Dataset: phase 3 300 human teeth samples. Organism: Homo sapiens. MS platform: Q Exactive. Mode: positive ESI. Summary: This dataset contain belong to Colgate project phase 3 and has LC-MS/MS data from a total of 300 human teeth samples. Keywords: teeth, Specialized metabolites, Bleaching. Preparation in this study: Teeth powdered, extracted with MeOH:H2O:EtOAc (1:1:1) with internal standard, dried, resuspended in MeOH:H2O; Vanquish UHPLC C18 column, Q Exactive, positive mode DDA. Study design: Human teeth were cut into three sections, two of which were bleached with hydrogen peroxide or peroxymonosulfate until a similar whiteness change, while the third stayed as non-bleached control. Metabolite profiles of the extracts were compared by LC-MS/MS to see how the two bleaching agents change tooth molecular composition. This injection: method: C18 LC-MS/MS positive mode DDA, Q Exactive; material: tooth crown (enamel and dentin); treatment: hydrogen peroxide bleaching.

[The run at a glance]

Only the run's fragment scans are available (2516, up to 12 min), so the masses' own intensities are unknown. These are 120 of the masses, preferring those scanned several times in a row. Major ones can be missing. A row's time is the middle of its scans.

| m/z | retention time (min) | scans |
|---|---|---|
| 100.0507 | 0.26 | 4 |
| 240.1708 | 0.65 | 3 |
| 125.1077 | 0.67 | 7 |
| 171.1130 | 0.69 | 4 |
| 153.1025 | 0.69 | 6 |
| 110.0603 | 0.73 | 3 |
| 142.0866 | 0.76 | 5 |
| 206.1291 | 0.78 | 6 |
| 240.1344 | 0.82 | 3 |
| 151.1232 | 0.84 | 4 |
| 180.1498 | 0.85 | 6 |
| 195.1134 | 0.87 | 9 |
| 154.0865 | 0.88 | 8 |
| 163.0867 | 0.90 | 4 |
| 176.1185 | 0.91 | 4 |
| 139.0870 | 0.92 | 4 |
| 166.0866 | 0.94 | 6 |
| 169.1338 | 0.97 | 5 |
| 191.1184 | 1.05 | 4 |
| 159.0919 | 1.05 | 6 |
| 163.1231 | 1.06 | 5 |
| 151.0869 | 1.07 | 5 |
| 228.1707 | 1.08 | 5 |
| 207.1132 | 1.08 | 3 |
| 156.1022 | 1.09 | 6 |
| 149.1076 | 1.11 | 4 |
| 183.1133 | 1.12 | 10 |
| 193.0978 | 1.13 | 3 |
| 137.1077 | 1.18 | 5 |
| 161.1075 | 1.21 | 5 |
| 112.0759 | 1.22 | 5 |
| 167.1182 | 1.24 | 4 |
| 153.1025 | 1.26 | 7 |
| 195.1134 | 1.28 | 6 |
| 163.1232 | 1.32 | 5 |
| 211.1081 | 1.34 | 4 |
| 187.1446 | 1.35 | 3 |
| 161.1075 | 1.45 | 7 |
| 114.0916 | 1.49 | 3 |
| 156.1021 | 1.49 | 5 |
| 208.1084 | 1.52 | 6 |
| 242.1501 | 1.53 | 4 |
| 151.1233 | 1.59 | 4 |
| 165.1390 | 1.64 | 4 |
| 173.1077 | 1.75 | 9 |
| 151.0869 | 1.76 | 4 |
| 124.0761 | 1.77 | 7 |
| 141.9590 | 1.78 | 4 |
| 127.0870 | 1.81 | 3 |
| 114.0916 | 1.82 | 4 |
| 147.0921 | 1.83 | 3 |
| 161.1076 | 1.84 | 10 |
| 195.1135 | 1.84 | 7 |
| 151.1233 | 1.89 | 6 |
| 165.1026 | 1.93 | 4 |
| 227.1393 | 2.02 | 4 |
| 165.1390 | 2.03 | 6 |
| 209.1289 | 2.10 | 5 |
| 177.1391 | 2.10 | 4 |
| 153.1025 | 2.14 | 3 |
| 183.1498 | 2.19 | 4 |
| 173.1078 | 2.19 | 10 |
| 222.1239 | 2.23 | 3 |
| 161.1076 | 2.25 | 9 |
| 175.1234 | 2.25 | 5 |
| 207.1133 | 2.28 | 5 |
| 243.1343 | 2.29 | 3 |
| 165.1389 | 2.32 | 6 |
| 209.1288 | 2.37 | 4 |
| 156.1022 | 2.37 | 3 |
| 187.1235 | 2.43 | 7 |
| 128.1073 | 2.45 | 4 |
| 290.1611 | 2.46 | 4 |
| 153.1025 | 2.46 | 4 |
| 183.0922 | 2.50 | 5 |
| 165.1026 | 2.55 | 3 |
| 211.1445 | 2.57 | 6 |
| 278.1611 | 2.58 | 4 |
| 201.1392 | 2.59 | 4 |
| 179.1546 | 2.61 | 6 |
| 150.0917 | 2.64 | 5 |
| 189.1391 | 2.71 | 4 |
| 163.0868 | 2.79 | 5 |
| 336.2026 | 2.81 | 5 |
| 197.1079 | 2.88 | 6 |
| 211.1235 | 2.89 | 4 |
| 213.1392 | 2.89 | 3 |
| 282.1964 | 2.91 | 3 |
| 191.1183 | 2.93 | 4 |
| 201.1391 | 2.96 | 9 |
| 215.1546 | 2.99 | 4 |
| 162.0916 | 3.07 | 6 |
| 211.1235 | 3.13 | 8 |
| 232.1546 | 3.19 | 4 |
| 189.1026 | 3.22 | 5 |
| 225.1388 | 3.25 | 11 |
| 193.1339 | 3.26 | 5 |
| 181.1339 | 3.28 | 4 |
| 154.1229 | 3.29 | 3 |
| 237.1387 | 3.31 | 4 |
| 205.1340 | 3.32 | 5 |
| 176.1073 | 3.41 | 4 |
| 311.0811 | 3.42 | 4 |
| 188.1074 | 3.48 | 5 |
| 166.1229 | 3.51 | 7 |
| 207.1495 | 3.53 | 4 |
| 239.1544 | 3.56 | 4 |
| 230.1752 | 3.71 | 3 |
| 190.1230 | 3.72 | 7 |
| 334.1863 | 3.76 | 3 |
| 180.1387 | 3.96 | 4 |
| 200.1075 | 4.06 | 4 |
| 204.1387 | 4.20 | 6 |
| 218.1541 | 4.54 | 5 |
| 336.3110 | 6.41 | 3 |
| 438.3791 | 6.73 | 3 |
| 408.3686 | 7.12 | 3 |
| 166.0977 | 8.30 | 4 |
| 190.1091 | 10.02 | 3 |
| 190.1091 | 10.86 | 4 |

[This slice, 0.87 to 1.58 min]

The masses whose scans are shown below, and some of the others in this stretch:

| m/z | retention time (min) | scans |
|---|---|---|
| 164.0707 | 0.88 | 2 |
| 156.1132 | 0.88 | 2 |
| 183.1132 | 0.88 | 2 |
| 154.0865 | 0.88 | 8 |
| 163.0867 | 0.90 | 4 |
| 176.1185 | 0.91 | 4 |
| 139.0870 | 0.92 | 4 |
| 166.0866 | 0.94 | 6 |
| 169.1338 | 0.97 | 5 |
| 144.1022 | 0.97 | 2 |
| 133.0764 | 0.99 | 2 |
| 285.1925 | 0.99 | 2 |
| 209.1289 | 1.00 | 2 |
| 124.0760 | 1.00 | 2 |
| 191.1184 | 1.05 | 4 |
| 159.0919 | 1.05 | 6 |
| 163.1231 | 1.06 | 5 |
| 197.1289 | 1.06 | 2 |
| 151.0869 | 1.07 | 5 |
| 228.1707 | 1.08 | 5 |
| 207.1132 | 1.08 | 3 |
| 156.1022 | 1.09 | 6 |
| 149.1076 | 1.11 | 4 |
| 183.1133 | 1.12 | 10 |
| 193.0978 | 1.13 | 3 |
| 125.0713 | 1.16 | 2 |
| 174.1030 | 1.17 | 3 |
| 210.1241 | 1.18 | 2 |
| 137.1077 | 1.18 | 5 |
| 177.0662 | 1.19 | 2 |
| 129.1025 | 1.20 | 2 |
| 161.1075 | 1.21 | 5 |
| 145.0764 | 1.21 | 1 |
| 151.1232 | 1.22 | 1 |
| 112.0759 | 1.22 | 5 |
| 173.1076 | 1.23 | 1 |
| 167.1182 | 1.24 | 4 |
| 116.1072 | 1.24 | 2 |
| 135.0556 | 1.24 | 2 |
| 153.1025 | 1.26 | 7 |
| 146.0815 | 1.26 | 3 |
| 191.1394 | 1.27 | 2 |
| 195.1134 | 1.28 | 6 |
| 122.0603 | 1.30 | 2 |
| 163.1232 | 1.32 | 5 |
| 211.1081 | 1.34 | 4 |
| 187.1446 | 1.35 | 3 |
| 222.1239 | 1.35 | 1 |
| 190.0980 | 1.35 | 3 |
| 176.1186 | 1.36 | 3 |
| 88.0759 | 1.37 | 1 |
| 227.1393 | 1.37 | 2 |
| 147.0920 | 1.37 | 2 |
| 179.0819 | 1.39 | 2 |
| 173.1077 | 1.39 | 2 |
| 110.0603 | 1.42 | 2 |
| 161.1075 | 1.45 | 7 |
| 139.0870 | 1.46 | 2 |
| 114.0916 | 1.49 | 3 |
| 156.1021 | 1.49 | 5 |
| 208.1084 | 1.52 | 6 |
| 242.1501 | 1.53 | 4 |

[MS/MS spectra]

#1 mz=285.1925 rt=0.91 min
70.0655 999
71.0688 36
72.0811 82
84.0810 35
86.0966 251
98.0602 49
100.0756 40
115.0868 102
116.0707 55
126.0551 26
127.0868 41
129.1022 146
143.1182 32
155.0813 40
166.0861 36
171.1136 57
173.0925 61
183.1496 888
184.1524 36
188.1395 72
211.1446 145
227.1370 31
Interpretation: [M+H]+ of C13H24N4O3. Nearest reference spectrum Melanostatin, C1CNC(C(=O)NC(CC(C)C)C(=O)NCC(N)=O)C1; the fit is partial, so an isomer is as likely. Belongs to Organic acids and derivatives / Carboxylic acids and derivatives.
Peaks: 70.0655: C4H8N+ | 86.0966: C5H12N+ loss of C8H13N3O3 | 143.1182: C7H15N2O+ loss of C6H10N2O2 | 171.1136: C8H15N2O2+ loss of C5H10N2O | 183.1496: C10H19N2O+ loss of C3H6N2O2 | 188.1395: C8H18N3O2+ loss of C5H7NO | 211.1446: C11H19N2O2+ loss of C2H6N2O

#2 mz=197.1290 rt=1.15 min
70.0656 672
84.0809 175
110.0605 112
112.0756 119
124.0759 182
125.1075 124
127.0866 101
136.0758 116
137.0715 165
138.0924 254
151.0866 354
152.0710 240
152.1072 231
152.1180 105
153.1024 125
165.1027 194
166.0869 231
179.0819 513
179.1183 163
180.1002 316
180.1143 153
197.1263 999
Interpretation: Precursor loses CH5N to 166.0869, CH3NO to 152.1072, C2H7N to 152.0710, C2H6O to 151.0866. Small ions: 166.0869 C9H12NO2+, 165.1027 C9H13N2O+, 153.1024 C8H13N2O+, 152.1072 C9H14NO+, 152.0710 C8H10NO2+, 151.0866 C8H11N2O+, 137.0715 C7H9N2O+, 136.0758 C8H10NO+, 127.0866 C6H11N2O+, 125.1075 C7H13N2+, 124.0759 C7H10NO+, 112.0756 C6H10NO+, 110.0605 C6H8NO+, 84.0809 C5H10N+, 70.0656 C4H8N+.

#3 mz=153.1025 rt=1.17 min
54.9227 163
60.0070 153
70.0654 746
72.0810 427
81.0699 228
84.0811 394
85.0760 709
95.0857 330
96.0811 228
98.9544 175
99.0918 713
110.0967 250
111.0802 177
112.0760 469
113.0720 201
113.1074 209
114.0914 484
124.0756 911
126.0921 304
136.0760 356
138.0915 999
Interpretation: Ion formula C8H13N2O+; adduct and structure open. Confidence 0.96.
Peaks: 70.0654: C4H8N+ loss of C4H5NO | 72.0810: C4H10N+ loss of C4H3NO | 81.0699: C6H9+ loss of C2H4N2O | 84.0811: C5H10N+ loss of C3H3NO | 85.0760: C4H9N2+ loss of C4H4O | 95.0857: C7H11+ loss of CH2N2O | 96.0811: C6H10N+ loss of C2H3NO | 99.0918: C5H11N2+ loss of C3H2O | 110.0967: C7H12N+ loss of HNCO | 111.0802: C7H11O+ loss of CH2N2 | 112.0760: C6H10NO+ loss of C2H3N | 113.0720: C5H9N2O+ loss of C3H4 | 114.0914: C6H12NO+ loss of C2HN | 124.0756: C7H10NO+ loss of CH3N | 126.0921: C7H12NO+ loss of HCN | 136.0760: C8H10NO+ loss of NH3

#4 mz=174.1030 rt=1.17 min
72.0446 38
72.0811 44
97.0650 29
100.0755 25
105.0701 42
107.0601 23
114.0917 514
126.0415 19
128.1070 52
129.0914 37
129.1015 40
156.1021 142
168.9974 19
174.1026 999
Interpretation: Small ions: 105.0701 C8H9+, 97.0650 C6H9O+, 72.0811 C4H10N+.

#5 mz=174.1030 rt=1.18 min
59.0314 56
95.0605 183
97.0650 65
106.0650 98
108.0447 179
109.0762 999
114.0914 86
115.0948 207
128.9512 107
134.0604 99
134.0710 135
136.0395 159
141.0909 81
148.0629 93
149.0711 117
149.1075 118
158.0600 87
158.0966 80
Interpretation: Ion formula probably C10H12N3+. Confidence 0.55.
Peaks: 95.0605: C5H7N2+ loss of C5H5N | 106.0650: C7H8N+ loss of C3H4N2 | 109.0762: C6H9N2+ loss of C4H3N | 134.0710: C7H8N3+ loss of C3H4

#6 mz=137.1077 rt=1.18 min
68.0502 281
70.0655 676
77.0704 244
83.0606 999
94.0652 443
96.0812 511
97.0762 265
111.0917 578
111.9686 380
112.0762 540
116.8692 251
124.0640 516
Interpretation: Ion formula probably C8H13N2+. Confidence 0.77.
Peaks: 68.0502: C4H6N+ loss of C4H7N | 70.0655: C4H8N+ loss of C4H5N | 83.0606: C4H7N2+ loss of C4H6 | 94.0652: C6H8N+ loss of C2H5N | 96.0812: C6H10N+ loss of C2H3N | 97.0762: C5H9N2+ loss of C3H4 | 111.0917: C6H11N2+ loss of C2H2

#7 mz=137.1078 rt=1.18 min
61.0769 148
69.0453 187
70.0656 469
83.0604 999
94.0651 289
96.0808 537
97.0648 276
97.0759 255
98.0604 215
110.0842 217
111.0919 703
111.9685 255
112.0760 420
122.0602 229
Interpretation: Ion formula probably C8H13N2+. Confidence 0.77.
Peaks: 61.0769: C2H9N2+ loss of C6H4 | 69.0453: C3H5N2+ loss of C5H8 | 70.0656: C4H8N+ loss of C4H5N | 83.0604: C4H7N2+ loss of C4H6 | 94.0651: C6H8N+ loss of C2H5N | 96.0808: C6H10N+ loss of C2H3N | 97.0759: C5H9N2+ loss of C3H4 | 111.0919: C6H11N2+ loss of C2H2

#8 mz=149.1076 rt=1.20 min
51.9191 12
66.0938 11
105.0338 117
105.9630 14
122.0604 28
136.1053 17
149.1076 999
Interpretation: Ion formula probably C9H13N2+. This scan alone may not settle the call.

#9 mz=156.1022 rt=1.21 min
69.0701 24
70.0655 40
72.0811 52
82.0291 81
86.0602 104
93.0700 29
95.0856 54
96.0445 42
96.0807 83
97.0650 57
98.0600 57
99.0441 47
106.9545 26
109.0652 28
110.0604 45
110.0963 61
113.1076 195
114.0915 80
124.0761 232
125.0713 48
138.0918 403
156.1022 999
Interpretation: Likely formula C8H13NO2 ([M+H]+, ion C8H14NO2+). Confidence 0.87.
Peaks: 69.0701: C5H9+ loss of C3H5NO2 | 70.0655: C4H8N+ loss of C4H6O2 | 72.0811: C4H10N+ loss of C4H4O2 | 82.0291: C4H4NO+ loss of C4H10O | 86.0602: C4H8NO+ loss of C4H6O | 93.0700: C7H9+ loss of CH5NO2 | 95.0856: C7H11+ loss of CH3NO2 | 96.0445: C5H6NO+ loss of C3H8O | 96.0807: C6H10N+ loss of C2H4O2 | 97.0650: C6H9O+ loss of C2H5NO | 98.0600: C5H8NO+ loss of C3H6O | 99.0441: C5H7O2+ loss of C3H7N | 109.0652: C7H9O+ loss of CH5NO | 110.0604: C6H8NO+ loss of C2H6O | 110.0963: C7H12N+ loss of CH2O2 | 114.0915: C6H12NO+ loss of C2H2O | 124.0761: C7H10NO+ loss of CH4O | 138.0918: C8H12NO+ loss of H2O | 156.1022: C8H14NO2+ (precursor)

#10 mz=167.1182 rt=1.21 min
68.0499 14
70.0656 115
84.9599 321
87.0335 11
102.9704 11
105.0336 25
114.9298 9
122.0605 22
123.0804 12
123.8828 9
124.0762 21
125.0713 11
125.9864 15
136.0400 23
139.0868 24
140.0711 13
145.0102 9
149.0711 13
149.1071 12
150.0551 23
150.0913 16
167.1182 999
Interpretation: Ion formula probably C9H15N2O+.

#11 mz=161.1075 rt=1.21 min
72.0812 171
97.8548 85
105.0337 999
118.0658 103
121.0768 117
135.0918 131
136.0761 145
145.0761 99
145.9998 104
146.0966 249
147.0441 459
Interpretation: Ion formula probably C10H13N2+. Some main peaks are unassigned, so the spectrum may be mixed.

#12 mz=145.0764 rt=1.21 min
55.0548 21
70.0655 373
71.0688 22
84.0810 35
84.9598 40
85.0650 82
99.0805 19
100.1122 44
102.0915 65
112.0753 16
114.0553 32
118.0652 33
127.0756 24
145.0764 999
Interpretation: Ion formula C9H9N2+; adduct and structure open.

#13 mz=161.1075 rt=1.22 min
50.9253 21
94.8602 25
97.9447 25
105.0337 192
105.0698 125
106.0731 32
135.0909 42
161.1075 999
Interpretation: Ion formula probably C10H13N2+. This scan alone may not settle the call.

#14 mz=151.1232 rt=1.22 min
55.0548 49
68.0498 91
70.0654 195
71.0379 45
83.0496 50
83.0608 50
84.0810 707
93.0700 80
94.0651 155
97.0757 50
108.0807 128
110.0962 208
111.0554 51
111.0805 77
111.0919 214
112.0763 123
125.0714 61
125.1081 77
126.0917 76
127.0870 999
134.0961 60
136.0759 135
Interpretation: Ion formula probably C9H15N2+. Confidence 0.55.
Peaks: 55.0548: C4H7+ loss of C5H8N2 | 68.0498: C4H6N+ loss of C5H9N | 70.0654: C4H8N+ loss of C5H7N | 83.0608: C4H7N2+ loss of C5H8 | 84.0810: C5H10N+ loss of C4H5N | 93.0700: C7H9+ loss of C2H6N2 | 94.0651: C6H8N+ loss of C3H7N | 97.0757: C5H9N2+ loss of C4H6 | 108.0807: C7H10N+ loss of C2H5N | 110.0962: C7H12N+ loss of C2H3N | 111.0919: C6H11N2+ loss of C3H4 | 125.1081: C7H13N2+ loss of C2H2 | 134.0961: C9H12N+ loss of NH3

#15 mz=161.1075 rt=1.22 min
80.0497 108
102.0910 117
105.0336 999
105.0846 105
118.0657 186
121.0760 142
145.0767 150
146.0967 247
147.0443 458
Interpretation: Ion formula probably C10H13N2+. Some main peaks are unassigned, so the spectrum may be mixed.

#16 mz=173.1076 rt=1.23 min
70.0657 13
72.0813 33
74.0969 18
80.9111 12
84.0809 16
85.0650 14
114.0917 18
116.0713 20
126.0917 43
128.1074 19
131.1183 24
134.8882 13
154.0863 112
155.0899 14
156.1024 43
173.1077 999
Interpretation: No annotation.

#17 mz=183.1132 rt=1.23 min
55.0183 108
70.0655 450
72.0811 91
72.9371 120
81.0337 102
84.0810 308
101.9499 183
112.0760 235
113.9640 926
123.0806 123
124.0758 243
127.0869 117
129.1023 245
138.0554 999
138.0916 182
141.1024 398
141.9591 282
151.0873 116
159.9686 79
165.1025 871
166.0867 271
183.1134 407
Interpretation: Ion formula C9H15N2O2+; adduct and structure open. This scan alone may not settle the call. Confidence 0.97.
Peaks: 55.0183: C3H3O+ loss of C6H12N2O | 70.0655: C4H8N+ loss of C5H7NO2 | 72.0811: C4H10N+ loss of C5H5NO2 | 81.0337: C5H5O+ loss of C4H10N2O | 84.0810: C5H10N+ loss of C4H5NO2 | 112.0760: C6H10NO+ loss of C3H5NO | 123.0806: C8H11O+ loss of CH4N2O | 124.0758: C7H10NO+ loss of C2H5NO | 127.0869: C6H11N2O+ loss of C3H4O | 129.1023: C6H13N2O+ loss of C3H2O | 138.0554: C7H8NO2+ loss of C2H7N | 138.0916: C8H12NO+ loss of CH3NO | 141.1024: C7H13N2O+ loss of C2H2O | 151.0873: C8H11N2O+ loss of CH4O | 165.1025: C9H13N2O+ loss of H2O | 166.0867: C9H12NO2+ loss of NH3 | 183.1134: C9H15N2O2+ (precursor)

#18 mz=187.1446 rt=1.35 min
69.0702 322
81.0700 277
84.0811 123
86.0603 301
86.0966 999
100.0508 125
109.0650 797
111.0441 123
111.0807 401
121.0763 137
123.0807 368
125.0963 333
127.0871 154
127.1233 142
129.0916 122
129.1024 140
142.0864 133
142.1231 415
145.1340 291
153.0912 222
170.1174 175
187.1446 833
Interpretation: Ion formula C9H19N2O2+; adduct and structure open. Confidence 0.96.
Peaks: 69.0702: C5H9+ loss of C4H10N2O2 | 81.0700: C6H9+ loss of C3H10N2O2 | 84.0811: C5H10N+ loss of C4H9NO2 | 86.0603: C4H8NO+ loss of C5H11NO | 86.0966: C5H12N+ loss of C4H7NO2 | 109.0650: C7H9O+ | 111.0807: C7H11O+ loss of C2H8N2O | 121.0763: C7H9N2+ | 123.0807: C8H11O+ | 125.0963: C8H13O+ loss of CH6N2O | 127.0871: C6H11N2O+ loss of C3H8O | 127.1233: C7H15N2+ loss of C2H4O2 | 129.0916: C7H13O2+ loss of C2H6N2 | 129.1024: C6H13N2O+ loss of C3H6O | 142.0864: C7H12NO2+ loss of C2H7N | 142.1231: C8H16NO+ loss of CH3NO | 145.1340: C7H17N2O+ loss of C2H2O | 170.1174: C9H16NO2+ loss of NH3 | 187.1446: C9H19N2O2+ (precursor)

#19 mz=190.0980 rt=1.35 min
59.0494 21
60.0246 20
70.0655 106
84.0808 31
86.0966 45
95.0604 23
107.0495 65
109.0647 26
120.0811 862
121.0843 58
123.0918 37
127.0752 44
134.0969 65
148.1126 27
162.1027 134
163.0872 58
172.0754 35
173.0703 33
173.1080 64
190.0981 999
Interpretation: Ion formula C10H12N3O+; adduct and structure open. Confidence 0.90.
Peaks: 70.0655: C4H8N+ loss of C6H4N2O | 107.0495: C7H7O+ loss of C3H5N3 | 120.0811: C8H10N+ loss of C2H2N2O | 123.0918: C7H11N2+ loss of C3HNO | 134.0969: C9H12N+ loss of CN2O | 162.1027: C9H12N3+ loss of CO | 163.0872: C9H11N2O+ loss of HCN | 190.0981: C10H12N3O+ (precursor)

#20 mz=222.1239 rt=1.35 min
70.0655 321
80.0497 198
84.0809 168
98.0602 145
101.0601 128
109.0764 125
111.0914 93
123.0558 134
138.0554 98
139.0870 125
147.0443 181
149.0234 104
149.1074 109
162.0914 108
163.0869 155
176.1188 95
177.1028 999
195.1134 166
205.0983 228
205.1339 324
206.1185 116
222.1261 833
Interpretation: Precursor loses NH3 to 205.0983, HCN to 195.1134, CH3NO to 177.1028. Small ions: 149.1074 C9H13N2+, 139.0870 C7H11N2O+, 138.0554 C7H8NO2+, 123.0558 C6H7N2O+, 111.0914 C6H11N2+, 109.0764 C6H9N2+, 101.0601 C5H9O2+, 98.0602 C5H8NO+, 84.0809 C5H10N+, 80.0497 C5H6N+, 70.0655 C4H8N+.

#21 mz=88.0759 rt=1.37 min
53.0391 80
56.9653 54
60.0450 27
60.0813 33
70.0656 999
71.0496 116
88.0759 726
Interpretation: Likely formula C4H9NO ([M+H]+, ion C4H10NO+). Confidence 0.95.
Peaks: 53.0391: C4H5+ loss of H2O + NH3 | 70.0656: C4H8N+ loss of H2O | 71.0496: C4H7O+ loss of NH3 | 88.0759: C4H10NO+ (precursor)
Possible structures for C4H9NO [M+H]+ (probability): 3-iminobutan-2-ol, CC(=N)C(C)O 12% | 4-iminobutan-2-ol, CC(O)CC=N 8% | 4-iminobutan-1-ol, N=CCCCO 5% | something else 75%

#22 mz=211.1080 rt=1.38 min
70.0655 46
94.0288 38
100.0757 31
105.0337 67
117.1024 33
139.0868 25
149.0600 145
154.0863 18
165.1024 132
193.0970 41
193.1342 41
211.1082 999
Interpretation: Likely formula C10H14N2O3 ([M+H]+, ion C10H15N2O3+). Confidence 0.77.
Peaks: 70.0655: C4H8N+ loss of C6H7NO3 | 94.0288: C5H4NO+ loss of C5H11NO2 | 100.0757: C5H10NO+ loss of C5H5NO2 | 105.0337: C7H5O+ loss of C3H10N2O2 | 139.0868: C7H11N2O+ loss of C3H4O2 | 149.0600: C9H9O2+ loss of CH6N2O | 154.0863: C8H12NO2+ loss of C2H3NO | 165.1024: C9H13N2O+ loss of CH2O2 | 193.0970: C10H13N2O2+ loss of H2O | 211.1082: C10H15N2O3+ (precursor)
Possible structures for C10H14N2O3 [M+H]+ (probability): Cyclic-Pro-hyp, O=C1C2CC(O)CN2C(=O)C2CCCN12 4% | 3-methyl-2-(1H-pyrrole-2-carbonylamino)butanoic acid, CC(C)C(NC(=O)c1ccc[nH]1)C(=O)O 4% | Pelopurin A, O=C1C2CCCN2C(=O)C2(O)CCCN12 3% | something else 89%

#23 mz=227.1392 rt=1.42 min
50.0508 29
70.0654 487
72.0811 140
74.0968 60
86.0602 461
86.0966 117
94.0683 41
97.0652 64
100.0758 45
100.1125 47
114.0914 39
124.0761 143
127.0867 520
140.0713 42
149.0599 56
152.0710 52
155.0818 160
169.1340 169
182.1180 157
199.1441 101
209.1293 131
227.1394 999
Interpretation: Likely formula C11H18N2O3 ([M+H]+, ion C11H19N2O3+). Confidence 0.91. Class: Carboxylic acids and derivatives.
Peaks: 70.0654: C4H8N+ loss of C7H11NO3 | 72.0811: C4H10N+ loss of C7H9NO3 | 74.0968: C4H12N+ loss of C7H7NO3 | 86.0602: C4H8NO+ loss of C7H11NO2 | 86.0966: C5H12N+ loss of C6H7NO3 | 97.0652: C6H9O+ loss of C5H10N2O2 | 100.0758: C5H10NO+ loss of C6H9NO2 | 100.1125: C6H14N+ loss of C5H5NO3 | 114.0914: C6H12NO+ loss of C5H7NO2 | 124.0761: C7H10NO+ loss of C4H9NO2 | 127.0867: C6H11N2O+ loss of C5H8O2 | 140.0713: C7H10NO2+ loss of C4H9NO | 149.0599: C9H9O2+ | 152.0710: C8H10NO2+ loss of C3H9NO | 155.0818: C7H11N2O2+ loss of C4H8O | 169.1340: C9H17N2O+ loss of C2H2O2 | 182.1180: C10H16NO2+ loss of CH3NO | 199.1441: C10H19N2O2+ loss of CO | 209.1293: C11H17N2O2+ loss of H2O | 227.1394: C11H19N2O3+ (precursor)

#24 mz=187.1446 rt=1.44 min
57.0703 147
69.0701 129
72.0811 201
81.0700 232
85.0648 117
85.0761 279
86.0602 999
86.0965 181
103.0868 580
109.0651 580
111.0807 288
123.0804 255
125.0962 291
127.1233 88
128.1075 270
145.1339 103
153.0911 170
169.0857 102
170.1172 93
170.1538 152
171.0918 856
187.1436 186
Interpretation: Ion formula C9H19N2O2+; adduct and structure open. Confidence 0.92.
Peaks: 57.0703: C4H9+ loss of C5H10N2O2 | 69.0701: C5H9+ loss of C4H10N2O2 | 72.0811: C4H10N+ loss of C5H9NO2 | 81.0700: C6H9+ loss of C3H10N2O2 | 85.0648: C5H9O+ loss of C4H10N2O | 85.0761: C4H9N2+ loss of C5H10O2 | 86.0602: C4H8NO+ loss of C5H11NO | 86.0965: C5H12N+ loss of C4H7NO2 | 103.0868: C4H11N2O+ loss of C5H8O | 109.0651: C7H9O+ | 111.0807: C7H11O+ loss of C2H8N2O | 123.0804: C8H11O+ | 125.0962: C8H13O+ loss of CH6N2O | 127.1233: C7H15N2+ loss of C2H4O2 | 128.1075: C7H14NO+ loss of C2H5NO | 145.1339: C7H17N2O+ loss of C2H2O | 170.1172: C9H16NO2+ loss of NH3 | 187.1436: C9H19N2O2+ (precursor)

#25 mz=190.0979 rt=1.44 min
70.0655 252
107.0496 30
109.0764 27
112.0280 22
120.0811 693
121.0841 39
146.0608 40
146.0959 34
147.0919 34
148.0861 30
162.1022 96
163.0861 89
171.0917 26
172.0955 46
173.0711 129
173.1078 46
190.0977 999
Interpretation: Ion formula C10H12N3O+; adduct and structure open. Confidence 0.90.
Peaks: 70.0655: C4H8N+ loss of C6H4N2O | 107.0496: C7H7O+ loss of C3H5N3 | 120.0811: C8H10N+ loss of C2H2N2O | 146.0608: C9H8NO+ loss of CH4N2 | 147.0919: C9H11N2+ loss of HNCO | 162.1022: C9H12N3+ loss of CO | 163.0861: C9H11N2O+ loss of HCN | 173.0711: C10H9N2O+ loss of NH3 | 190.0977: C10H12N3O+ (precursor)

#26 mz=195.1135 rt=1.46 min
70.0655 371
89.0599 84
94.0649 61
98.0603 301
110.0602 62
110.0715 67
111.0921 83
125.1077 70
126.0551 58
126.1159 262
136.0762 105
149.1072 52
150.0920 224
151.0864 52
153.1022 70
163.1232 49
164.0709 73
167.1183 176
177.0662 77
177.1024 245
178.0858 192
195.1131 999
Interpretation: Ion formula C10H15N2O2+; adduct and structure open. Confidence 0.96.
Peaks: 70.0655: C4H8N+ loss of C6H7NO2 | 94.0649: C6H8N+ loss of C4H7NO2 | 98.0603: C5H8NO+ loss of C5H7NO | 110.0602: C6H8NO+ loss of C4H7NO | 111.0921: C6H11N2+ loss of C4H4O2 | 125.1077: C7H13N2+ loss of C3H2O2 | 126.0551: C6H8NO2+ loss of C4H7N | 136.0762: C8H10NO+ loss of C2H5NO | 149.1072: C9H13N2+ loss of CH2O2 | 150.0920: C9H12NO+ loss of CH3NO | 151.0864: C8H11N2O+ loss of C2H4O | 153.1022: C8H13N2O+ loss of C2H2O | 164.0709: C9H10NO2+ loss of CH5N | 167.1183: C9H15N2O+ loss of CO | 177.1024: C10H13N2O+ loss of H2O | 178.0858: C10H12NO2+ loss of NH3 | 195.1131: C10H15N2O2+ (precursor)

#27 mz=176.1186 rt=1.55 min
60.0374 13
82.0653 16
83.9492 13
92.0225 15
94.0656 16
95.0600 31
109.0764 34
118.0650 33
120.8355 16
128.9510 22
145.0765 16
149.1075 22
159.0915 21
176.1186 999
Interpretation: Likely formula C10H13N3 ([M+H]+, ion C10H14N3+). Confidence 0.92.
Peaks: 82.0653: C5H8N+ loss of C5H6N2 | 94.0656: C6H8N+ loss of C4H6N2 | 95.0600: C5H7N2+ loss of C5H7N | 109.0764: C6H9N2+ loss of C4H5N | 118.0650: C8H8N+ loss of C2H6N2 | 145.0765: C9H9N2+ loss of CH5N | 149.1075: C9H13N2+ loss of HCN | 159.0915: C10H11N2+ loss of NH3 | 176.1186: C10H14N3+ (precursor)
Possible structures for C10H13N3 [M+H]+ (probability): 2,4-dimethyl-3H-cyclohepta[d]imidazol-4-amine, Cc1nc2c([nH]1)C(C)(N)C=CC=C2 17% | Cc1ncc2c(n1)CC1CCC2N1 9% | 2-methyl-5-(2-methyl-1H-imidazol-5-yl)-3,4-dihydropyridine, CC1=NC=C(c2cnc(C)[nH]2)CC1 8% | 1-methyl-N-pyridin-4-ylpyrrolidin-2-imine, CN1CCCC1=Nc1ccncc1 6% | something else 60%

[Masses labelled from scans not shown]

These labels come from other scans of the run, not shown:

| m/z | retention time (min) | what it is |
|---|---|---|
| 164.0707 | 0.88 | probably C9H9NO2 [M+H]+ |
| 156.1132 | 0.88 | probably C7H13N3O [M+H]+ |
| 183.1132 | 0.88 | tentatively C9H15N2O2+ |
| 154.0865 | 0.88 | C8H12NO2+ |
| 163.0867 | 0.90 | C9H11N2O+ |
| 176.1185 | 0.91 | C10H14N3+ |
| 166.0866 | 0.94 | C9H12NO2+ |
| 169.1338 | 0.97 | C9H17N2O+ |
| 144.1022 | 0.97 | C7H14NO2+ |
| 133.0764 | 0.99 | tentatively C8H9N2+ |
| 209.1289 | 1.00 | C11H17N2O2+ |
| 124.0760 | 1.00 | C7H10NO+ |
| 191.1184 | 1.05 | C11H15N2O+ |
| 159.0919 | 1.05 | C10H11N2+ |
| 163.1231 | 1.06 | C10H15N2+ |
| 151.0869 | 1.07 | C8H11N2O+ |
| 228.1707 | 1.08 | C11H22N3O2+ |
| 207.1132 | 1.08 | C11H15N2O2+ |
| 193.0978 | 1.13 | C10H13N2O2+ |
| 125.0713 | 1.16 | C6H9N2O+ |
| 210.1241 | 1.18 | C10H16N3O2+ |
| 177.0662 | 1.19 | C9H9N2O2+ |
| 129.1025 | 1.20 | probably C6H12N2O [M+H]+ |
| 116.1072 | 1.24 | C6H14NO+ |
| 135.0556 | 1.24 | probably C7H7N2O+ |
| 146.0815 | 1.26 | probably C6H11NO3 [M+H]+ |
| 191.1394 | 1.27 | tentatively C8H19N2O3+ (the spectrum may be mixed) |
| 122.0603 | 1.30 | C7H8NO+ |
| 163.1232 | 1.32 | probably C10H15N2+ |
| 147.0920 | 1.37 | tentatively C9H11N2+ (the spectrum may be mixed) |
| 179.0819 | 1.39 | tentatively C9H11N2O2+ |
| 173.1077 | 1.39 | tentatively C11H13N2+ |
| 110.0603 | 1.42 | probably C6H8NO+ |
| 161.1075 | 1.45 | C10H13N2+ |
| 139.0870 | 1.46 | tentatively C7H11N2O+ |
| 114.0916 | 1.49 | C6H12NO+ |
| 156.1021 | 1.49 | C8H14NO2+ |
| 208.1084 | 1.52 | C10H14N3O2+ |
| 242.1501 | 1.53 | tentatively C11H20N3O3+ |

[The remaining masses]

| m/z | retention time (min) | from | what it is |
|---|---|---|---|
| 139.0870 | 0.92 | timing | probably [M+H-NH3]+ of the molecule that gives 156.1132 (C7H13N3O) |
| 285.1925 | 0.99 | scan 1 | tentatively Melanostatin or an isomer, C13H24N4O3 [M+H]+ |
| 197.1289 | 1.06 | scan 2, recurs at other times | not assigned (perhaps background, or a peak's tail) |
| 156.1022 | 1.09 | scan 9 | probably C8H13NO2 [M+H]+ |
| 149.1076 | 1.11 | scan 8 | tentatively C9H13N2+ |
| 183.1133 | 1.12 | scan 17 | probably C9H15N2O2+ |
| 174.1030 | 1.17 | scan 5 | tentatively C10H12N3+ |
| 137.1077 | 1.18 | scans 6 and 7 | tentatively C8H13N2+ |
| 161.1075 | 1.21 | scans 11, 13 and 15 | tentatively C10H13N2+ (the spectrum may be mixed) |
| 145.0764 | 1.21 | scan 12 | probably C9H9N2+ |
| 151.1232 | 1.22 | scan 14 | tentatively C9H15N2+ |
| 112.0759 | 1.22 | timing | probably [M+H-NH3]+ of the molecule that gives 129.1025 (C6H12N2O) |
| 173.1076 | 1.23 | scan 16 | not assigned |
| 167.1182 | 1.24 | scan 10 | tentatively C9H15N2O+ |
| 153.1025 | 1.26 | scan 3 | C8H13N2O+ |
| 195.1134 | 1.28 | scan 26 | C10H15N2O2+ |
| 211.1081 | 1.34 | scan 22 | probably C10H14N2O3 [M+H]+ |
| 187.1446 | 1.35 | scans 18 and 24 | C9H19N2O2+ |
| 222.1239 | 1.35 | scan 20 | not assigned |
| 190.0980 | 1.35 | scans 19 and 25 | C10H12N3O+ |
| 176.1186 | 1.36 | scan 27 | probably C10H13N3 [M+H]+ |
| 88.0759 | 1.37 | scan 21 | probably C4H9NO [M+H]+ |
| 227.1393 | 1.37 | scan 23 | probably C11H18N2O3 [M+H]+ |

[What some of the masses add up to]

- At 0.88 min, 2 masses probably come from one molecule, C7H13N3O: 156.1132 [M+H]+ and 139.0870 [M+H-NH3]+.
- At 1.20 min, 2 masses probably come from one molecule, C6H12N2O: 129.1025 [M+H]+ and 112.0759 [M+H-NH3]+.